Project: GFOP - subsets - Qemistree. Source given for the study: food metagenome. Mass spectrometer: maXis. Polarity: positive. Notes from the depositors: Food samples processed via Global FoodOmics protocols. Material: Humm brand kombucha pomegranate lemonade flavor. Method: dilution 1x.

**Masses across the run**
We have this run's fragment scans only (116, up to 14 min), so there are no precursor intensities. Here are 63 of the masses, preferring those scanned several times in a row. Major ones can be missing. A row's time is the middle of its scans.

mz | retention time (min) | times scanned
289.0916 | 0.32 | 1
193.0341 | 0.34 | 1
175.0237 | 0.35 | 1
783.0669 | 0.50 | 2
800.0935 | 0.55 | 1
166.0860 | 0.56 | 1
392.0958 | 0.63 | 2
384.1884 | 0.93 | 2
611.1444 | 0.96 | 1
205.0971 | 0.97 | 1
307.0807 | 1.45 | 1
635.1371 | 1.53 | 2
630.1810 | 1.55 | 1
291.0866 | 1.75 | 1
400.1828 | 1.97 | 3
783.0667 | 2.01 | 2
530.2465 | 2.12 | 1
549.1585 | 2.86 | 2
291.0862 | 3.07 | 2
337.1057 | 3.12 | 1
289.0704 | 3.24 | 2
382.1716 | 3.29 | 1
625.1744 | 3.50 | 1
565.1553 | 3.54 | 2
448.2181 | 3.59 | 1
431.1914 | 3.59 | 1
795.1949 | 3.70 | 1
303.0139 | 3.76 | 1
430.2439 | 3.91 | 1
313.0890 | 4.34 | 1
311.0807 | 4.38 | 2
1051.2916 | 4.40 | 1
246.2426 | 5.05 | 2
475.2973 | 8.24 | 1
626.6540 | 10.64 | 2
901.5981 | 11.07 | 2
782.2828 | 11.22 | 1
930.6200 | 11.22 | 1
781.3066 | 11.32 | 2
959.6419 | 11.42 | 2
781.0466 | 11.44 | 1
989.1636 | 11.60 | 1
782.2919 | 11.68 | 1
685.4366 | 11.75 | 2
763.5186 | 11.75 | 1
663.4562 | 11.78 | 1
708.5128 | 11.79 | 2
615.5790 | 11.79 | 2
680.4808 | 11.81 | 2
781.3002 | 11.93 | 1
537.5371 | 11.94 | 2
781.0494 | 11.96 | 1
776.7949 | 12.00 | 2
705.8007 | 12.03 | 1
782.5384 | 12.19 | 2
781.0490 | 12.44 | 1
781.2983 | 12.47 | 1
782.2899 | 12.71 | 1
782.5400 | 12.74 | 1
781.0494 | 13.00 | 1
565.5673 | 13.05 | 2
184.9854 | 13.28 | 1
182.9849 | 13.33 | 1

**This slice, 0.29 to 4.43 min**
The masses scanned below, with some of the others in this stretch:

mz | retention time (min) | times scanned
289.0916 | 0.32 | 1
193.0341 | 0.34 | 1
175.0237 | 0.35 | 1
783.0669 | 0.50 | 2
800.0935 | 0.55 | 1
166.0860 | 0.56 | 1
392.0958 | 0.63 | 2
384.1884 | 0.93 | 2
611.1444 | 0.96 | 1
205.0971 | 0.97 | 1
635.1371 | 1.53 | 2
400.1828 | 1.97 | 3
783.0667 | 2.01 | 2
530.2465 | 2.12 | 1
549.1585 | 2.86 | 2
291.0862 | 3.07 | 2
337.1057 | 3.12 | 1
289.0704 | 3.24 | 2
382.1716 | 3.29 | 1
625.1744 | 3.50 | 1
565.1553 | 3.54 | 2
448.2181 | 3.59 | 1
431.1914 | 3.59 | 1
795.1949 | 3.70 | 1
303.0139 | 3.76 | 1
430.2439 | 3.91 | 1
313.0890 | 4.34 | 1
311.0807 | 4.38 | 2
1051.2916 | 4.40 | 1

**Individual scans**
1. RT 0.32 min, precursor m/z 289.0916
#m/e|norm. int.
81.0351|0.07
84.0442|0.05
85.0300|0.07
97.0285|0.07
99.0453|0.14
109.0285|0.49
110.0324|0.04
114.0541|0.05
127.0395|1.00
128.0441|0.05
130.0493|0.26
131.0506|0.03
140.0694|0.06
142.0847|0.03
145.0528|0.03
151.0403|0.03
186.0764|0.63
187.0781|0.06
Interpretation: Composition C12H17O8+; not identified further. This scan alone may not settle the call. Estimated probability 0.97.
Fragment ions:
- 97.0285 C5H5O2+
- 109.0285 C6H5O2+
- 127.0395 C6H7O3+

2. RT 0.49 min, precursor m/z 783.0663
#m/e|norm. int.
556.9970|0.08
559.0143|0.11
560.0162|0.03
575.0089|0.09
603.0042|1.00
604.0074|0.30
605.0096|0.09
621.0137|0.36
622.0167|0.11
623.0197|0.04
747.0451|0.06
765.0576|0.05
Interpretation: Likely Punicalin, O=C1OCC2OC(O)C(O)C(O)C2OC(=O)c2cc(O)c(O)c(O)c2-c2c(O)c(O)c3oc(=O)c4c(c(O)c(O)c5oc(=O)c2c3c54)-c2c1cc(O)c(O)c2O or a close isomer (C34H22O22, [M+H]+). Estimated probability 0.81. Likely class: Tannins.
Fragment ions:
- 747.0451 C34H19O20+
- 765.0576 C34H21O21+
Structure candidates for C34H22O22 [M+H]+, most likely first:
- Punicalin, O=C1OCC2OC(O)C(O)C(O)C2OC(=O)c2cc(O)c(O)c(O)c2-c2c(O)c(O)c3oc(=O)c4c(c(O)c(O)c5oc(=O)c2c3c54)-c2c1cc(O)c(O)c2O 0.10
- O=CC(O)C(O)C1OC(=O)c2cc(O)c(O)c(O)c2-c2c(O)c(O)c3oc(=O)c4c(c(O)c(O)c5oc(=O)c2c3c54)-c2c(cc(O)c(O)c2O)C(=O)OCC1O 0.06
- O=C1OCC2OC(O)C(OC(=O)c3cc(O)c(O)c(O)c3-c3c(O)c(O)c4oc(=O)c5c(c(O)c(O)c6oc(=O)c3c4c65)-c3c1cc(O)c(O)c3O)C(O)C2O 0.05
- other 0.79

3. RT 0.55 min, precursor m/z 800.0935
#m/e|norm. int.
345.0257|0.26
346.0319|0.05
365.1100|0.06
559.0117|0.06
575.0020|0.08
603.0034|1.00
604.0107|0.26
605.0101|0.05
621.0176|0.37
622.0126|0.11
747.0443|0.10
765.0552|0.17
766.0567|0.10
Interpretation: Elutes with scan 2, and the two masses fit one molecule, C34H22O22, as [M+H]+ there and [M+NH4]+ here. The ion is then C34H26NO22+.
Fragment ions:
- 747.0443 C34H19O20+
- 765.0552 C34H21O21+

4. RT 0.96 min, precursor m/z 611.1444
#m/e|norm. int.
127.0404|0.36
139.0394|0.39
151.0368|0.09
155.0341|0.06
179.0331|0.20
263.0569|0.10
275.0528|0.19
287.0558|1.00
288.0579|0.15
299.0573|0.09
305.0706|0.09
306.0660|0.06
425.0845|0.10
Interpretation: Low-mass fragments fit 155.0341 C7H7O4+, 139.0394 C7H7O3+. No confident formula. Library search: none.

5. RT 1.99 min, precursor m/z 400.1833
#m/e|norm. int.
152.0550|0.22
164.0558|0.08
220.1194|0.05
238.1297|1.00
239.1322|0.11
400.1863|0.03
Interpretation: Ion formula probably C16H26N5O7+. Estimated probability 0.69.
Fragment ions:
- 152.0550 C4H10NO5+
- 220.1194 C10H14N5O+
- 238.1297 C10H16N5O2+
- 400.1863 C16H26N5O7+ (precursor)

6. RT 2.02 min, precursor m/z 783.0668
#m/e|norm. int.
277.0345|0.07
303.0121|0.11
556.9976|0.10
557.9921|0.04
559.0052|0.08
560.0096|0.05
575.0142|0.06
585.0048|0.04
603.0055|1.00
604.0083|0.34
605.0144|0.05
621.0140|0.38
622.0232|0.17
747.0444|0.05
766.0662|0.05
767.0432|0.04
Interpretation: Likely Punicalin, O=C1OCC2OC(O)C(O)C(O)C2OC(=O)c2cc(O)c(O)c(O)c2-c2c(O)c(O)c3oc(=O)c4c(c(O)c(O)c5oc(=O)c2c3c54)-c2c1cc(O)c(O)c2O or a close isomer (C34H22O22, [M+H]+). Estimated probability 0.80. Likely class: Tannins.
Fragment ions:
- 277.0345 C13H9O7+
- 575.0142 C20H15O20+
- 747.0444 C34H19O20+
Structure candidates for C34H22O22 [M+H]+, most likely first:
- Punicalin, O=C1OCC2OC(O)C(O)C(O)C2OC(=O)c2cc(O)c(O)c(O)c2-c2c(O)c(O)c3oc(=O)c4c(c(O)c(O)c5oc(=O)c2c3c54)-c2c1cc(O)c(O)c2O 0.10
- O=CC(O)C(O)C1OC(=O)c2cc(O)c(O)c(O)c2-c2c(O)c(O)c3oc(=O)c4c(c(O)c(O)c5oc(=O)c2c3c54)-c2c(cc(O)c(O)c2O)C(=O)OCC1O 0.06
- O=C1OCC2OC(O)C(OC(=O)c3cc(O)c(O)c(O)c3-c3c(O)c(O)c4oc(=O)c5c(c(O)c(O)c6oc(=O)c3c4c65)-c3c1cc(O)c(O)c3O)C(O)C2O 0.05
- other 0.79

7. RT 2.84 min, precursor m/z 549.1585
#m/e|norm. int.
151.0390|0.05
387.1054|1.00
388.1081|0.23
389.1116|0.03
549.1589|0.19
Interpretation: Ion formula probably C24H30NaO13+. This scan alone may not settle the call. Estimated probability 0.71.
Fragment ions:
- 151.0390 C8H7O3+
- 387.1054 C18H20NaO8+
- 549.1589 C24H30NaO13+ (precursor)

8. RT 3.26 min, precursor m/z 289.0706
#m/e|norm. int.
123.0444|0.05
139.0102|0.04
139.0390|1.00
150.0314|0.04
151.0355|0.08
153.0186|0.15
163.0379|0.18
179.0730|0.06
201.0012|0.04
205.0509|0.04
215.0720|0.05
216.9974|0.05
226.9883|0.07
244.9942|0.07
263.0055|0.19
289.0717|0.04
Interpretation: Likely formula C15H12O6 ([M+H]+, ion C15H13O6+). This scan alone may not settle the call. Estimated probability 0.91.
Fragment ions:
- 123.0444 C7H7O2+
- 139.0390 C7H7O3+
- 153.0186 C7H5O4+
- 289.0717 C15H13O6+ (precursor)

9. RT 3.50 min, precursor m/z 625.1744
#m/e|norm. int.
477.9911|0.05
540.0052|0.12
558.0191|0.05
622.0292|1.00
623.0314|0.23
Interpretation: Composition C28H33O16+; not identified further. Some main peaks are unassigned, so the spectrum may be mixed.

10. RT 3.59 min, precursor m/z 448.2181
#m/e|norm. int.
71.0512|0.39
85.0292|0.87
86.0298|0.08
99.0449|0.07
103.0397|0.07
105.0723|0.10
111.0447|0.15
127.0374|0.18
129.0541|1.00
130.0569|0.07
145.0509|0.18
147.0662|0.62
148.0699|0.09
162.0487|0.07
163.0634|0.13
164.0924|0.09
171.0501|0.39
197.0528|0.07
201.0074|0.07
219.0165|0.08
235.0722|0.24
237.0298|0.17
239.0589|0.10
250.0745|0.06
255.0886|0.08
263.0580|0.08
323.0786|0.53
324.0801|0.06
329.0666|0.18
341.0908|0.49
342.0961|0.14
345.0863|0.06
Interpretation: Likely 2-Phenylethyl D-rutinoside, CC1OC(OCC2OC(OCCc3ccccc3)C(O)C(O)C2O)C(O)C(O)C1O or a close isomer (C20H30O10, [M+NH4]+).

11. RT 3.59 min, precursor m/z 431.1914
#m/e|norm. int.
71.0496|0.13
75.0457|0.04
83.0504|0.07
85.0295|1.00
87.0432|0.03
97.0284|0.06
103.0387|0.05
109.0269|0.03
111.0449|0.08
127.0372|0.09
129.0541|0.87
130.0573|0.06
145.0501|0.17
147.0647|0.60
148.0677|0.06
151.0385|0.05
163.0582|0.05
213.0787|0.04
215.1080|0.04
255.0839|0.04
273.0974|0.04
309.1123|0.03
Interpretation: Elutes with scan 10, and the two masses fit one molecule, C20H30O10, as [M+NH4]+ there and [M+H]+ here. That would make the ion C20H31O10+.
Fragment ions:
- 71.0496 C4H7O+
- 97.0284 C5H5O2+
- 103.0387 C4H7O3+
- 111.0449 C6H7O2+
- 129.0541 C6H9O3+
- 145.0501 C6H9O4+
- 147.0647 C6H11O4+
- 151.0385 C8H7O3+

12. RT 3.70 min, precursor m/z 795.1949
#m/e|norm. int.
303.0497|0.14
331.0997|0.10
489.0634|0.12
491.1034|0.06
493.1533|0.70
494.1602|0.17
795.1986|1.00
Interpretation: Likely formula C33H40O21 ([M+Na]+, ion C33H40NaO21+). Estimated probability 0.80. Likely class: Flavonoids.
Fragment ions:
- 303.0497 C15H11O7+
- 331.0997 C12H20NaO9+
- 489.0634 C20H18NaO13+
- 491.1034 C19H23O15+
- 795.1986 C33H40NaO21+ (precursor)
Structure candidates for C33H40O21 [M+Na]+, most likely first:
- quercetin-3-O-glc-1-3-rham-1-6-glucoside, CC1OC(OCC2OC(Oc3c(-c4ccc(O)c(O)c4)oc4cc(O)cc(O)c4c3=O)C(O)C(O)C2O)C(O)C(OC2OC(CO)C(O)C(O)C2O)C1O 0.07
- CC1OC(Oc2c(-c3ccc(O)c(O)c3)oc3cc(O)cc(O)c3c2=O)C(O)C(O)C1OC1OC(CO)C(OC2OC(CO)C(O)C(O)C2O)C(O)C1O 0.03
- CC1OC(OCC2OC(Oc3c(-c4ccc(O)c(O)c4)oc4cc(O)cc(O)c4c3=O)C(O)C(O)C2OC2OC(CO)C(O)C(O)C2O)C(O)C(O)C1O 0.03
- other 0.87

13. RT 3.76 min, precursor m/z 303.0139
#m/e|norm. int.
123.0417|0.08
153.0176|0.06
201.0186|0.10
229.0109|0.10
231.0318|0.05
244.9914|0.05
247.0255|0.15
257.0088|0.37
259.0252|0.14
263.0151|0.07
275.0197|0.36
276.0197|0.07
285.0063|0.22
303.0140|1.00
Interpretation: Neutral losses: CO to 275.0197, CO2 to 259.0252, CH2O2 to 257.0088. No confident formula. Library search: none.

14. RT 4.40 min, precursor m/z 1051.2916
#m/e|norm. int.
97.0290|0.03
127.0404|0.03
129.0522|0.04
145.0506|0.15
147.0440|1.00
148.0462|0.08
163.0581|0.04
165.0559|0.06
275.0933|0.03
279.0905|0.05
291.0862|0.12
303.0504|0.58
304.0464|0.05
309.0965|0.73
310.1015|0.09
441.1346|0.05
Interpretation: Likely formula C47H54O27 ([M+H]+, ion C47H55O27+). Estimated probability 0.97. Likely class: Flavonoids.
Fragment ions:
- 147.0440 C9H7O2+
- 291.0862 C15H15O6+
- 303.0504 C15H11O7+
- 309.0965 C15H17O7+
- 441.1346 C27H21O6+
Structure candidates for C47H54O27 [M+H]+, most likely first:
- Camelliquercetiside A, CC1OC(OCC2OC(Oc3c(-c4ccc(O)c(O)c4)oc4cc(O)cc(O)c4c3=O)C(OC(=O)C=Cc3ccc(O)cc3)C(OC3OCC(O)C(O)C3O)C2O)C(O)C(OC2OC(CO)C(O)C(O)C2O)C1O 0.11
- other 0.89

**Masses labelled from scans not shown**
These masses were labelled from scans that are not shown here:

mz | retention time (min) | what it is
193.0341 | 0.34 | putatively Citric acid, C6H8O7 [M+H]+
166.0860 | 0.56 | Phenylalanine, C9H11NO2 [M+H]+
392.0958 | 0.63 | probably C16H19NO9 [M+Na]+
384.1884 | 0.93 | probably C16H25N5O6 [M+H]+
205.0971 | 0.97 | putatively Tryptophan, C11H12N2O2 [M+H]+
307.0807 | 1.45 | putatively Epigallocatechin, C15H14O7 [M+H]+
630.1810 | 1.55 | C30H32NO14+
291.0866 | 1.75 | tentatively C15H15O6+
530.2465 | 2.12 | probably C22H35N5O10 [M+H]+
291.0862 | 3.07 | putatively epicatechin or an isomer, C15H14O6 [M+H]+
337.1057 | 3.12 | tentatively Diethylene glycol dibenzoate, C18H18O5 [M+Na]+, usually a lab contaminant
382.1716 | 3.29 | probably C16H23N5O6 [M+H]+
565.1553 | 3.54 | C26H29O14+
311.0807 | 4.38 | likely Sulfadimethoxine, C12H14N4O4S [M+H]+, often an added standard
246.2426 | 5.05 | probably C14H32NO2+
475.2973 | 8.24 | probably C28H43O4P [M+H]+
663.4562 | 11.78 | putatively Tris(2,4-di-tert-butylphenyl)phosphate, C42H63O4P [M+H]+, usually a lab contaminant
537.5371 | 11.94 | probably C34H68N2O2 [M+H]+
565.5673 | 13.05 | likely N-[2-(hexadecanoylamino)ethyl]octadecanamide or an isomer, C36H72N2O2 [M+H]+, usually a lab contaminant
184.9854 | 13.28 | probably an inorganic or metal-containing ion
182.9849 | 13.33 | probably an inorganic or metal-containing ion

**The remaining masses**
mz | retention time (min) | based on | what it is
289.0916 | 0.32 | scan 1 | probably C12H17O8+
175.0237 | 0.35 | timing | probably [M+H-H2O]+ of the molecule that gives 193.0341 (putatively Citric acid)
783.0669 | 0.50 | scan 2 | likely Punicalin or an isomer, C34H22O22 [M+H]+
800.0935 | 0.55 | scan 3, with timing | probably [M+NH4]+ of the molecule that gives 783.0669 (likely Punicalin or an isomer)
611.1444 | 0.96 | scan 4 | unknown
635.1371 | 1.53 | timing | probably [2M+Na]+ of the molecule that gives 307.0807 (putatively Epigallocatechin)
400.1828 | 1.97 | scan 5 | tentatively C16H26N5O7+
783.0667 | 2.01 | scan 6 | likely Punicalin or an isomer, C34H22O22 [M+H]+
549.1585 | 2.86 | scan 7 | tentatively C24H30NaO13+
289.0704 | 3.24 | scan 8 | probably C15H12O6 [M+H]+
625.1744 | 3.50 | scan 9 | probably C28H33O16+ (the spectrum may be mixed)
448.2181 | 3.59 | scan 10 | likely 2-Phenylethyl D-rutinoside or an isomer, C20H30O10 [M+NH4]+
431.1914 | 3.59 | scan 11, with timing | probably [M+H]+ of the molecule that gives 448.2181 (likely 2-Phenylethyl D-rutinoside or an isomer)
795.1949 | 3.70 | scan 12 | probably C33H40O21 [M+Na]+
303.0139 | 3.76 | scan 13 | unknown
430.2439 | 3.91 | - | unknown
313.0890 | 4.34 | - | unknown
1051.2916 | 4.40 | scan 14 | probably C47H54O27 [M+H]+
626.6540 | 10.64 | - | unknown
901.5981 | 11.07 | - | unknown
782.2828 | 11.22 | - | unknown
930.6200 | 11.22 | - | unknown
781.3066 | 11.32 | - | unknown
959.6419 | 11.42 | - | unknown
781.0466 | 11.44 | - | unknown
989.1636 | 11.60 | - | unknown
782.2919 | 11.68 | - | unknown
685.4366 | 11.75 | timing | probably [M+Na]+ of the molecule that gives 663.4562 (putatively Tris(2,4-di-tert-butylphenyl)phosphate), usually a lab contaminant
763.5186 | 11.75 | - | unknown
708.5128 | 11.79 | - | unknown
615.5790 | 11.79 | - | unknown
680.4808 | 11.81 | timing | probably [M+NH4]+ of the molecule that gives 663.4562 (putatively Tris(2,4-di-tert-butylphenyl)phosphate), usually a lab contaminant
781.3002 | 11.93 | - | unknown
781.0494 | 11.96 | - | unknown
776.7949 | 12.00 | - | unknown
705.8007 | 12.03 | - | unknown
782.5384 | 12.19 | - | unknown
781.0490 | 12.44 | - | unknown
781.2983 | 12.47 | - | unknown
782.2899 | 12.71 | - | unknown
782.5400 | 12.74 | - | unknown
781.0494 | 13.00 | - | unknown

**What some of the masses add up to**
- At 0.34 min, 2 masses probably come from one molecule, putatively Citric acid (C6H8O7): 193.0341 [M+H]+ and 175.0237 [M+H-H2O]+.
- At 0.50 min, 2 masses probably come from one molecule, likely Punicalin or an isomer (C34H22O22): 783.0669 [M+H]+ and 800.0935 [M+NH4]+.
- At 1.45 min, 2 masses probably come from one molecule, putatively Epigallocatechin (C15H14O7): 307.0807 [M+H]+ and 635.1371 [2M+Na]+.
- At 3.59 min, 2 masses probably come from one molecule, likely 2-Phenylethyl D-rutinoside or an isomer (C20H30O10): 448.2181 [M+NH4]+ and 431.1914 [M+H]+.
- At 11.78 min, 3 masses probably come from one molecule, putatively Tris(2,4-di-tert-butylphenyl)phosphate (C42H63O4P), usually a lab contaminant: 663.4562 [M+H]+, 685.4366 [M+Na]+ and 680.4808 [M+NH4]+.